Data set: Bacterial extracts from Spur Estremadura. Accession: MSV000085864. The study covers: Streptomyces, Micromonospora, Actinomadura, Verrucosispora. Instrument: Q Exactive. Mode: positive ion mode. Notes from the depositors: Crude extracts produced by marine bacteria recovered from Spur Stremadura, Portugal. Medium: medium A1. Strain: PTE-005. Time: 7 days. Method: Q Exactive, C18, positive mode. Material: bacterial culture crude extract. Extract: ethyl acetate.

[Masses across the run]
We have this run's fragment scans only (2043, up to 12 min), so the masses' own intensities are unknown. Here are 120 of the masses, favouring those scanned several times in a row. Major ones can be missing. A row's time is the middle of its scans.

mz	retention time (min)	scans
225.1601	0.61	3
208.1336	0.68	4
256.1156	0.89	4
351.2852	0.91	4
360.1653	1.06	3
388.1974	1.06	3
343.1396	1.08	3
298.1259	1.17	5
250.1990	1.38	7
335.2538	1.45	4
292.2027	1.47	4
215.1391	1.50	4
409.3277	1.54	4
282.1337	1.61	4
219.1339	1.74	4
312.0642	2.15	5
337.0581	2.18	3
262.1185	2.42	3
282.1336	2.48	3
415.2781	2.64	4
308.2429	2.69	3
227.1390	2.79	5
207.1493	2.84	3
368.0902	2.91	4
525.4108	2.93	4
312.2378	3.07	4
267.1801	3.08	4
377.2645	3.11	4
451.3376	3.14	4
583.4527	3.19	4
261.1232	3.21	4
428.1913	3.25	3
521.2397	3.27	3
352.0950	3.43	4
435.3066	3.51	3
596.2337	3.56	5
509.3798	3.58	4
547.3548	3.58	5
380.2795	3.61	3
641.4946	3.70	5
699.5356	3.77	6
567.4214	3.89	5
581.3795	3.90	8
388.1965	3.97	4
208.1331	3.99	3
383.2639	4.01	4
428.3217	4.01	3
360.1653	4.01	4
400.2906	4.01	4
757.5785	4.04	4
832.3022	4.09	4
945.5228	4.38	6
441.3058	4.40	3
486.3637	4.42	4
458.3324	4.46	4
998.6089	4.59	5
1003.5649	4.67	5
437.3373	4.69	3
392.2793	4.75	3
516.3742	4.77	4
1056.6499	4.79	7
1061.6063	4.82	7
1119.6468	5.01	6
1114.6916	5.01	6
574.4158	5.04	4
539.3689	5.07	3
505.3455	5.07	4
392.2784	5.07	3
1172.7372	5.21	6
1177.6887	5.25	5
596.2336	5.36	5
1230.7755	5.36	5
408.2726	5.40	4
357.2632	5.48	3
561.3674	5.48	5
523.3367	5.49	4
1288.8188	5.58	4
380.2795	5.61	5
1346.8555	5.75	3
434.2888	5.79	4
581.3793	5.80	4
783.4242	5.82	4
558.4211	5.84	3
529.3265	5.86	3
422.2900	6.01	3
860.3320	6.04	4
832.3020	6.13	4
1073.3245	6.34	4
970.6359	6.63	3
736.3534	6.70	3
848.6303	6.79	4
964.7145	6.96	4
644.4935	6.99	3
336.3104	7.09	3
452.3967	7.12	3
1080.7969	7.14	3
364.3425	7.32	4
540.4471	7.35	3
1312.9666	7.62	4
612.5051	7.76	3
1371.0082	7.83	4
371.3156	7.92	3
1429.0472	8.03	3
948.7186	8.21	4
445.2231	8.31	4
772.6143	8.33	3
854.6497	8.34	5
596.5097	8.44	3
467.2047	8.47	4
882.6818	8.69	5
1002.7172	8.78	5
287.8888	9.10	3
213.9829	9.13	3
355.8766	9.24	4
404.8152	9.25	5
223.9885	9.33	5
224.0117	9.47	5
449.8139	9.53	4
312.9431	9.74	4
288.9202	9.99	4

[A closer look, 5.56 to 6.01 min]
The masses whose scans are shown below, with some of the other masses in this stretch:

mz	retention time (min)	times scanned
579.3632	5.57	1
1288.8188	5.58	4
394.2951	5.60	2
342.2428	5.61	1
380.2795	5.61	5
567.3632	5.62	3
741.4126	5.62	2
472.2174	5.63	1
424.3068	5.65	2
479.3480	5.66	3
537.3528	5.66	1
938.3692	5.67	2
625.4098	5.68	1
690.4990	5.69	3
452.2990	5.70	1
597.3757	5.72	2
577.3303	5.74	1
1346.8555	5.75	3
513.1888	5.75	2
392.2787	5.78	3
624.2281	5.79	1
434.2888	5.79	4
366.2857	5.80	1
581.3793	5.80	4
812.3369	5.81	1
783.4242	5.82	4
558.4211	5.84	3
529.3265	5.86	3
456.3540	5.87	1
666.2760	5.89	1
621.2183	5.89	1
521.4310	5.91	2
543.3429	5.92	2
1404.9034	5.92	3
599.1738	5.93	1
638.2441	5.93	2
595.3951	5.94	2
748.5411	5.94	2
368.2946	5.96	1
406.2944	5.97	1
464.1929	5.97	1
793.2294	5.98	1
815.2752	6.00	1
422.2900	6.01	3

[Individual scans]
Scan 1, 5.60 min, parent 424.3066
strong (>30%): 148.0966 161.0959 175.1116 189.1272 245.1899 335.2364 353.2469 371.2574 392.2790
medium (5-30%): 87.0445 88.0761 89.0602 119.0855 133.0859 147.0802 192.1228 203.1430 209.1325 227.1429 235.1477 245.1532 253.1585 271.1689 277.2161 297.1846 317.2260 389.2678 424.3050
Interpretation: Tentative composition C24H42NO5+. This scan alone may not settle the call. Estimated probability 0.79.

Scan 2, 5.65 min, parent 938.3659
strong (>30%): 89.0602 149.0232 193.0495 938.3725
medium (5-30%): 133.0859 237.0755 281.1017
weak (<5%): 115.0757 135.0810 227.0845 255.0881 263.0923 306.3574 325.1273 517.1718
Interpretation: By mass alone: 133.0859 C6H13O3+, 89.0602 C4H9O2+. Commonly read as 89.0602 (polyethylene glycol unit), though other structures fit. No formula scored well. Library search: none.

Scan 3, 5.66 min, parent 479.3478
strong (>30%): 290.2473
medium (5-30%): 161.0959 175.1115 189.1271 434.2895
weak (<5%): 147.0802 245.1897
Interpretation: Fragments: 434.2895 C25H40NO5+, 290.2473 C19H32NO+, 245.1897 C17H25O+, 189.1271 C13H17O+, 175.1115 C12H15O+, 161.0959 C11H13O+. C27H47N2O5+ fits the precursor's mass; [M+H]+ of C27H46N2O5. Structure not assigned.

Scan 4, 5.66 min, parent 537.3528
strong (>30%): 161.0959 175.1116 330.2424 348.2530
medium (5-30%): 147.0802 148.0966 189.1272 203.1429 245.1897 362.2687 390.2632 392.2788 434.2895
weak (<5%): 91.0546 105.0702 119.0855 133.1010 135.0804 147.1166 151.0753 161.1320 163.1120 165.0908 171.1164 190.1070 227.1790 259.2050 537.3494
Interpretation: Ranked ion formulas (unconfirmed): C29H49N2O7+ 0.66. Under C29H49N2O7+: assigned product ions: 348.2530 C21H34NO3+, 330.2424 C21H32NO2+, 161.0959 C11H13O+. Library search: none.

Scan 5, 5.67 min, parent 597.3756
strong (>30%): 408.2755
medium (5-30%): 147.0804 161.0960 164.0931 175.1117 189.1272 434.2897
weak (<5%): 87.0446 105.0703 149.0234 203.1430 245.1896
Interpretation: By mass alone: 164.0931 C7H10N5+. Ranked ion formulas (unconfirmed): C32H49N6O5+ 0.09. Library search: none.

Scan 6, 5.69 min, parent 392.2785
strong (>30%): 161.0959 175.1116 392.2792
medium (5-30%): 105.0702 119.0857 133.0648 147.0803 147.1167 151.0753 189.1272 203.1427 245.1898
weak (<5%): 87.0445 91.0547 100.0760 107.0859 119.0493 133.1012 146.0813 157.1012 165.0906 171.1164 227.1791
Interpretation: Assigned product ions: 175.1116 C12H15O+, 161.0959 C11H13O+. Precursor ion composition C23H38NO4+; no structure assigned.

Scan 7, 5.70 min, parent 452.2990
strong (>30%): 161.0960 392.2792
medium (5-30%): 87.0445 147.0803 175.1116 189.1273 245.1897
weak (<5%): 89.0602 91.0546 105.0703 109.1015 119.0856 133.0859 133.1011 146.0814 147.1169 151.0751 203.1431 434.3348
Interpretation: Neutral losses: C2H4O2 to 392.2792. By mass alone: 87.0445 C4H7O2+. Ranked ion formulas (unconfirmed): C25H42NO6+ 0.36. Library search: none.

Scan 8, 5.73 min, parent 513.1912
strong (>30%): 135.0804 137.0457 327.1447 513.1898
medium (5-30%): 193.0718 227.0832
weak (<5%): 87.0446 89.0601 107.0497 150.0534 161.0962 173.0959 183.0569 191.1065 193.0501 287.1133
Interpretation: Fragments: 327.1447 C17H19N4O3+, 287.1133 C14H15N4O3+, 227.0832 C12H16ClO2+, 193.0718 C8H9N4O2+, 137.0457 C5H5N4O+, 135.0804 C9H11O+. Ion C26H30ClN4O5+, likely [M+H]+ of C26H29ClN4O5; structure open. Estimated probability 0.89.
Structure candidates for C26H29ClN4O5 [M+H]+, most likely first:
  CC(C)(c1ccc(OCC(O)CCl)cc1)c1ccc(OCC(O)Cn2cnc3c(=O)[nH]cnc32)cc1 (in silico): 0.19
  not listed: 0.81

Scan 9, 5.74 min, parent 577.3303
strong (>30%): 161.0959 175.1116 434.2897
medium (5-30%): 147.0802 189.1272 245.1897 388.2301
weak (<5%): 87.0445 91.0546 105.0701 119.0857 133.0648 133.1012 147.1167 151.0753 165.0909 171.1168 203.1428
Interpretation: Ranked ion formulas (unconfirmed): C31H49N2O6S+ 0.50. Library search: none.

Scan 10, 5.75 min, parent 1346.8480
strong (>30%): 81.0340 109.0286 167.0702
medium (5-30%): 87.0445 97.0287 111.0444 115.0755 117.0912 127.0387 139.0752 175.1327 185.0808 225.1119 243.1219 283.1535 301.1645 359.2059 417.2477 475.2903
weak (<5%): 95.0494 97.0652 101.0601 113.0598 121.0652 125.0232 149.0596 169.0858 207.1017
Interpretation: By mass alone: 117.0912 C6H13O2+, 115.0755 C6H11O2+, 109.0286 C6H5O2+, 87.0445 C4H7O2+, 81.0340 C5H5O+. No formula scored well. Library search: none.

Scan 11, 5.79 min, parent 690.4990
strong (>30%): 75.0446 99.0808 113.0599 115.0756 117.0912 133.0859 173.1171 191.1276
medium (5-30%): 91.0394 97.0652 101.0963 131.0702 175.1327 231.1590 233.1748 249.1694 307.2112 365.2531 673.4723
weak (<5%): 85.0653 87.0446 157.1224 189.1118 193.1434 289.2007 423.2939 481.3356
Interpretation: Assigned ions: 133.0859 C6H13O3+, 117.0912 C6H13O2+, 115.0756 C6H11O2+. Ion C33H72NO13+, likely [M+NH4]+ of C33H68O13; structure open. Estimated probability 0.84.

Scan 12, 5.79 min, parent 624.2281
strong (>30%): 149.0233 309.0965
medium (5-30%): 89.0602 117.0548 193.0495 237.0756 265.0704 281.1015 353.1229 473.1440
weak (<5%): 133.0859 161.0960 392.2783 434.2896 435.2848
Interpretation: Ion C29H38NO14+, likely [M+NH4]+ of C29H34O14; structure open. Estimated probability 0.77.

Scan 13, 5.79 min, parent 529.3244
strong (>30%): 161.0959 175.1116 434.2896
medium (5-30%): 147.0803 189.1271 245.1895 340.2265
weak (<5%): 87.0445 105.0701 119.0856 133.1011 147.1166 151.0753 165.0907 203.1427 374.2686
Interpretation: Ranked ion formulas (unconfirmed): C28H46N2NaO6+ 0.14. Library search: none.

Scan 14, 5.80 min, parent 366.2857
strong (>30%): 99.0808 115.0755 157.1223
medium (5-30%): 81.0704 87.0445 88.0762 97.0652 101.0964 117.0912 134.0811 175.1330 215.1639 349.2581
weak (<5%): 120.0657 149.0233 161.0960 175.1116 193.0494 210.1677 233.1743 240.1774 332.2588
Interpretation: Assigned ions: 349.2581 C18H37O6+, 157.1223 C9H17O2+, 117.0912 C6H13O2+, 115.0755 C6H11O2+, 99.0808 C6H11O+, 87.0445 C4H7O2+. Ion C18H40NO6+, likely [M+NH4]+ of C18H36O6; structure open. Estimated probability 0.94.
Structure candidates for C18H36O6 [M+NH4]+, most likely first:
  C=CCOCC(C)OCC(C)OCC(C)OCC(C)OCC(C)O: 0.17
  CC1COC(C)COC(C)COC(C)COC(C)COC(C)CO1: 0.11
  1,5,9,13,17,21-hexaoxacyclotetracosane, C1COCCCOCCCOCCCOCCCOCCCOC1: 0.07
  C=CCOC(C)COC(C)COC(C)COC(C)COC(C)CO: 0.04
  not listed: 0.61

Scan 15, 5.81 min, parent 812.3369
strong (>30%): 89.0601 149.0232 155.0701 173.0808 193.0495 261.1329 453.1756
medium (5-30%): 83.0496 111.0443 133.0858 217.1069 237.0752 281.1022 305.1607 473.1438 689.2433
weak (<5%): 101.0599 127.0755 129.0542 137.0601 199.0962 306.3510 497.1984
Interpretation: By mass alone: 155.0701 C8H11O3+, 133.0858 C6H13O3+, 111.0443 C6H7O2+, 89.0601 C4H9O2+, 83.0496 C5H7O+. Commonly read as 89.0601 (polyethylene glycol unit), though other structures fit. No formula scored well. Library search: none.

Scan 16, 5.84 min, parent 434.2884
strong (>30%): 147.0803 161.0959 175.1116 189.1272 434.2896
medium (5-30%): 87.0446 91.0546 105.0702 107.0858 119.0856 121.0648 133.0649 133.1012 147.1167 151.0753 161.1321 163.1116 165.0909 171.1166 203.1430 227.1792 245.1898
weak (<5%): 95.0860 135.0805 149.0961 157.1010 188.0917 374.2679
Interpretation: By mass alone: 161.1321 C12H17+, 133.1012 C10H13+, 119.0856 C9H11+, 105.0702 C8H9+, 87.0446 C4H7O2+. Ranked ion formulas (unconfirmed): C25H40NO5+ 0.47. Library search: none. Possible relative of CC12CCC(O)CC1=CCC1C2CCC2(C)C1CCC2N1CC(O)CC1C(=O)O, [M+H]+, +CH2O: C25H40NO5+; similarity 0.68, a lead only.

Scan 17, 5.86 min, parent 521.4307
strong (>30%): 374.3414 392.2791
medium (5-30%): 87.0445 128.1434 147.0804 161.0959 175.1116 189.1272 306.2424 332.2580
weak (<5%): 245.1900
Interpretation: Fragment formulas: 392.2791 C23H38NO4+, 374.3414 C25H44NO+, 175.1116 C12H15O+. Tentative composition C31H57N2O4+. Estimated probability 0.53.

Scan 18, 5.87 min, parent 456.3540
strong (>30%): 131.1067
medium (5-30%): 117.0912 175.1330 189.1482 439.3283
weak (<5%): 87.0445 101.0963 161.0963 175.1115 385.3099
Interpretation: Assigned ions: 189.1482 C10H21O3+, 131.1067 C7H15O2+, 117.0912 C6H13O2+. Ion C22H50NO8+, likely [M+NH4]+ of C22H46O8; structure open. Estimated probability 0.96.

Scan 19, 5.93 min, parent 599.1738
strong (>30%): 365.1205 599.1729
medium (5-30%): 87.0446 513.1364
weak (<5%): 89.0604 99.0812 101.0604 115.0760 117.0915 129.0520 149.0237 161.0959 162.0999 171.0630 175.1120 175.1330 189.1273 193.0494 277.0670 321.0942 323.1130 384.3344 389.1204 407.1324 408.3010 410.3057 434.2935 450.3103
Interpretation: Assigned product ions: 513.1364 C24H26NaO11+, 365.1205 C16H22NaO8+, 321.0942 C14H18NaO7+, 87.0446 C4H7O2+. Ion C28H32NaO13+, likely [M+Na]+ of C28H32O13; structure open. Estimated probability 0.96.
Structure candidates for C28H32O13 [M+Na]+, most likely first:
  CC(=O)OCCOC(=O)c1ccccc1C(=O)OCCOCCOC(=O)c1ccccc1C(=O)OCCOCCO (in silico): 0.14
  not listed: 0.86

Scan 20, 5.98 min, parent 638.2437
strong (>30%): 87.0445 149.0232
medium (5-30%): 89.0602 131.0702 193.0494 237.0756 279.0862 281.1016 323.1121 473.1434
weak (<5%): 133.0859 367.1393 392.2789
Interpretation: Peaks explained: 149.0232 C8H5O3+, 87.0445 C4H7O2+. Ion C30H40NO14+, likely [M+NH4]+ of C30H36O14; structure open. Estimated probability 0.90.
Structure candidates for C30H36O14 [M+NH4]+, most likely first:
  CC(=O)OCCOCCOC(=O)c1ccccc1C(=O)OCCOCCOC(=O)c1ccccc1C(=O)OCCOCCO (in silico): 0.15
  not listed: 0.85

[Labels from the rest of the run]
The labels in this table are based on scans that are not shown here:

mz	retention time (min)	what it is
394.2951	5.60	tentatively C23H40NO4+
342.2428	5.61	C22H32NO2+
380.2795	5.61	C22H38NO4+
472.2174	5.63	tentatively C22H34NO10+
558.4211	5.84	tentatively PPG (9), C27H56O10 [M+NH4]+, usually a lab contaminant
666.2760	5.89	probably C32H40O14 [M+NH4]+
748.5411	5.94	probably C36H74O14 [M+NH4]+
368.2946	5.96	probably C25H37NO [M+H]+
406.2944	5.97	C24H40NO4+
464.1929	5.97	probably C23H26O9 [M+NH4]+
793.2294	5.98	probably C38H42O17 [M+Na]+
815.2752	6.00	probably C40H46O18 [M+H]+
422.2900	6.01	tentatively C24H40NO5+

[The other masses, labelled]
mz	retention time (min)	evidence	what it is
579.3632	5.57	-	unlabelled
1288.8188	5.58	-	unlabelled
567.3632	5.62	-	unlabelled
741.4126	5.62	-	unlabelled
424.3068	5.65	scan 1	tentatively C24H42NO5+
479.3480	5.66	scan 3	probably C27H46N2O5 [M+H]+
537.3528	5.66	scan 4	unlabelled
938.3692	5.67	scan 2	unlabelled
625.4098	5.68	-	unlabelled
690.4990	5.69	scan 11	probably C33H68O13 [M+NH4]+
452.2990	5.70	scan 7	unlabelled
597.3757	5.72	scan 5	unlabelled
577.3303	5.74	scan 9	unlabelled
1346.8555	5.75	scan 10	unlabelled
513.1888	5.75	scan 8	probably C26H29ClN4O5 [M+H]+
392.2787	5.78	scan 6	C23H38NO4+
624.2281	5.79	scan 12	probably C29H34O14 [M+NH4]+
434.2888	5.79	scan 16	unlabelled
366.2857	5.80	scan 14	probably C18H36O6 [M+NH4]+
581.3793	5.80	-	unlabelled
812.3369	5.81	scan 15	unlabelled
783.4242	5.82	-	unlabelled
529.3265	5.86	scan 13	unlabelled
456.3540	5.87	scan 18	probably C22H46O8 [M+NH4]+
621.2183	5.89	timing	probably [M+H]+ of the molecule that gives 638.2441 (C30H36O14)
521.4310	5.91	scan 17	tentatively C31H57N2O4+
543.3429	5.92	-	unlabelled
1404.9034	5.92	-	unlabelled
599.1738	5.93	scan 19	probably C28H32O13 [M+Na]+
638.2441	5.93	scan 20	probably C30H36O14 [M+NH4]+
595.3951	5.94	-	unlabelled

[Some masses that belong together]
- At 5.93 min, 2 masses probably come from one molecule, C30H36O14: 638.2441 [M+NH4]+ and 621.2183 [M+H]+.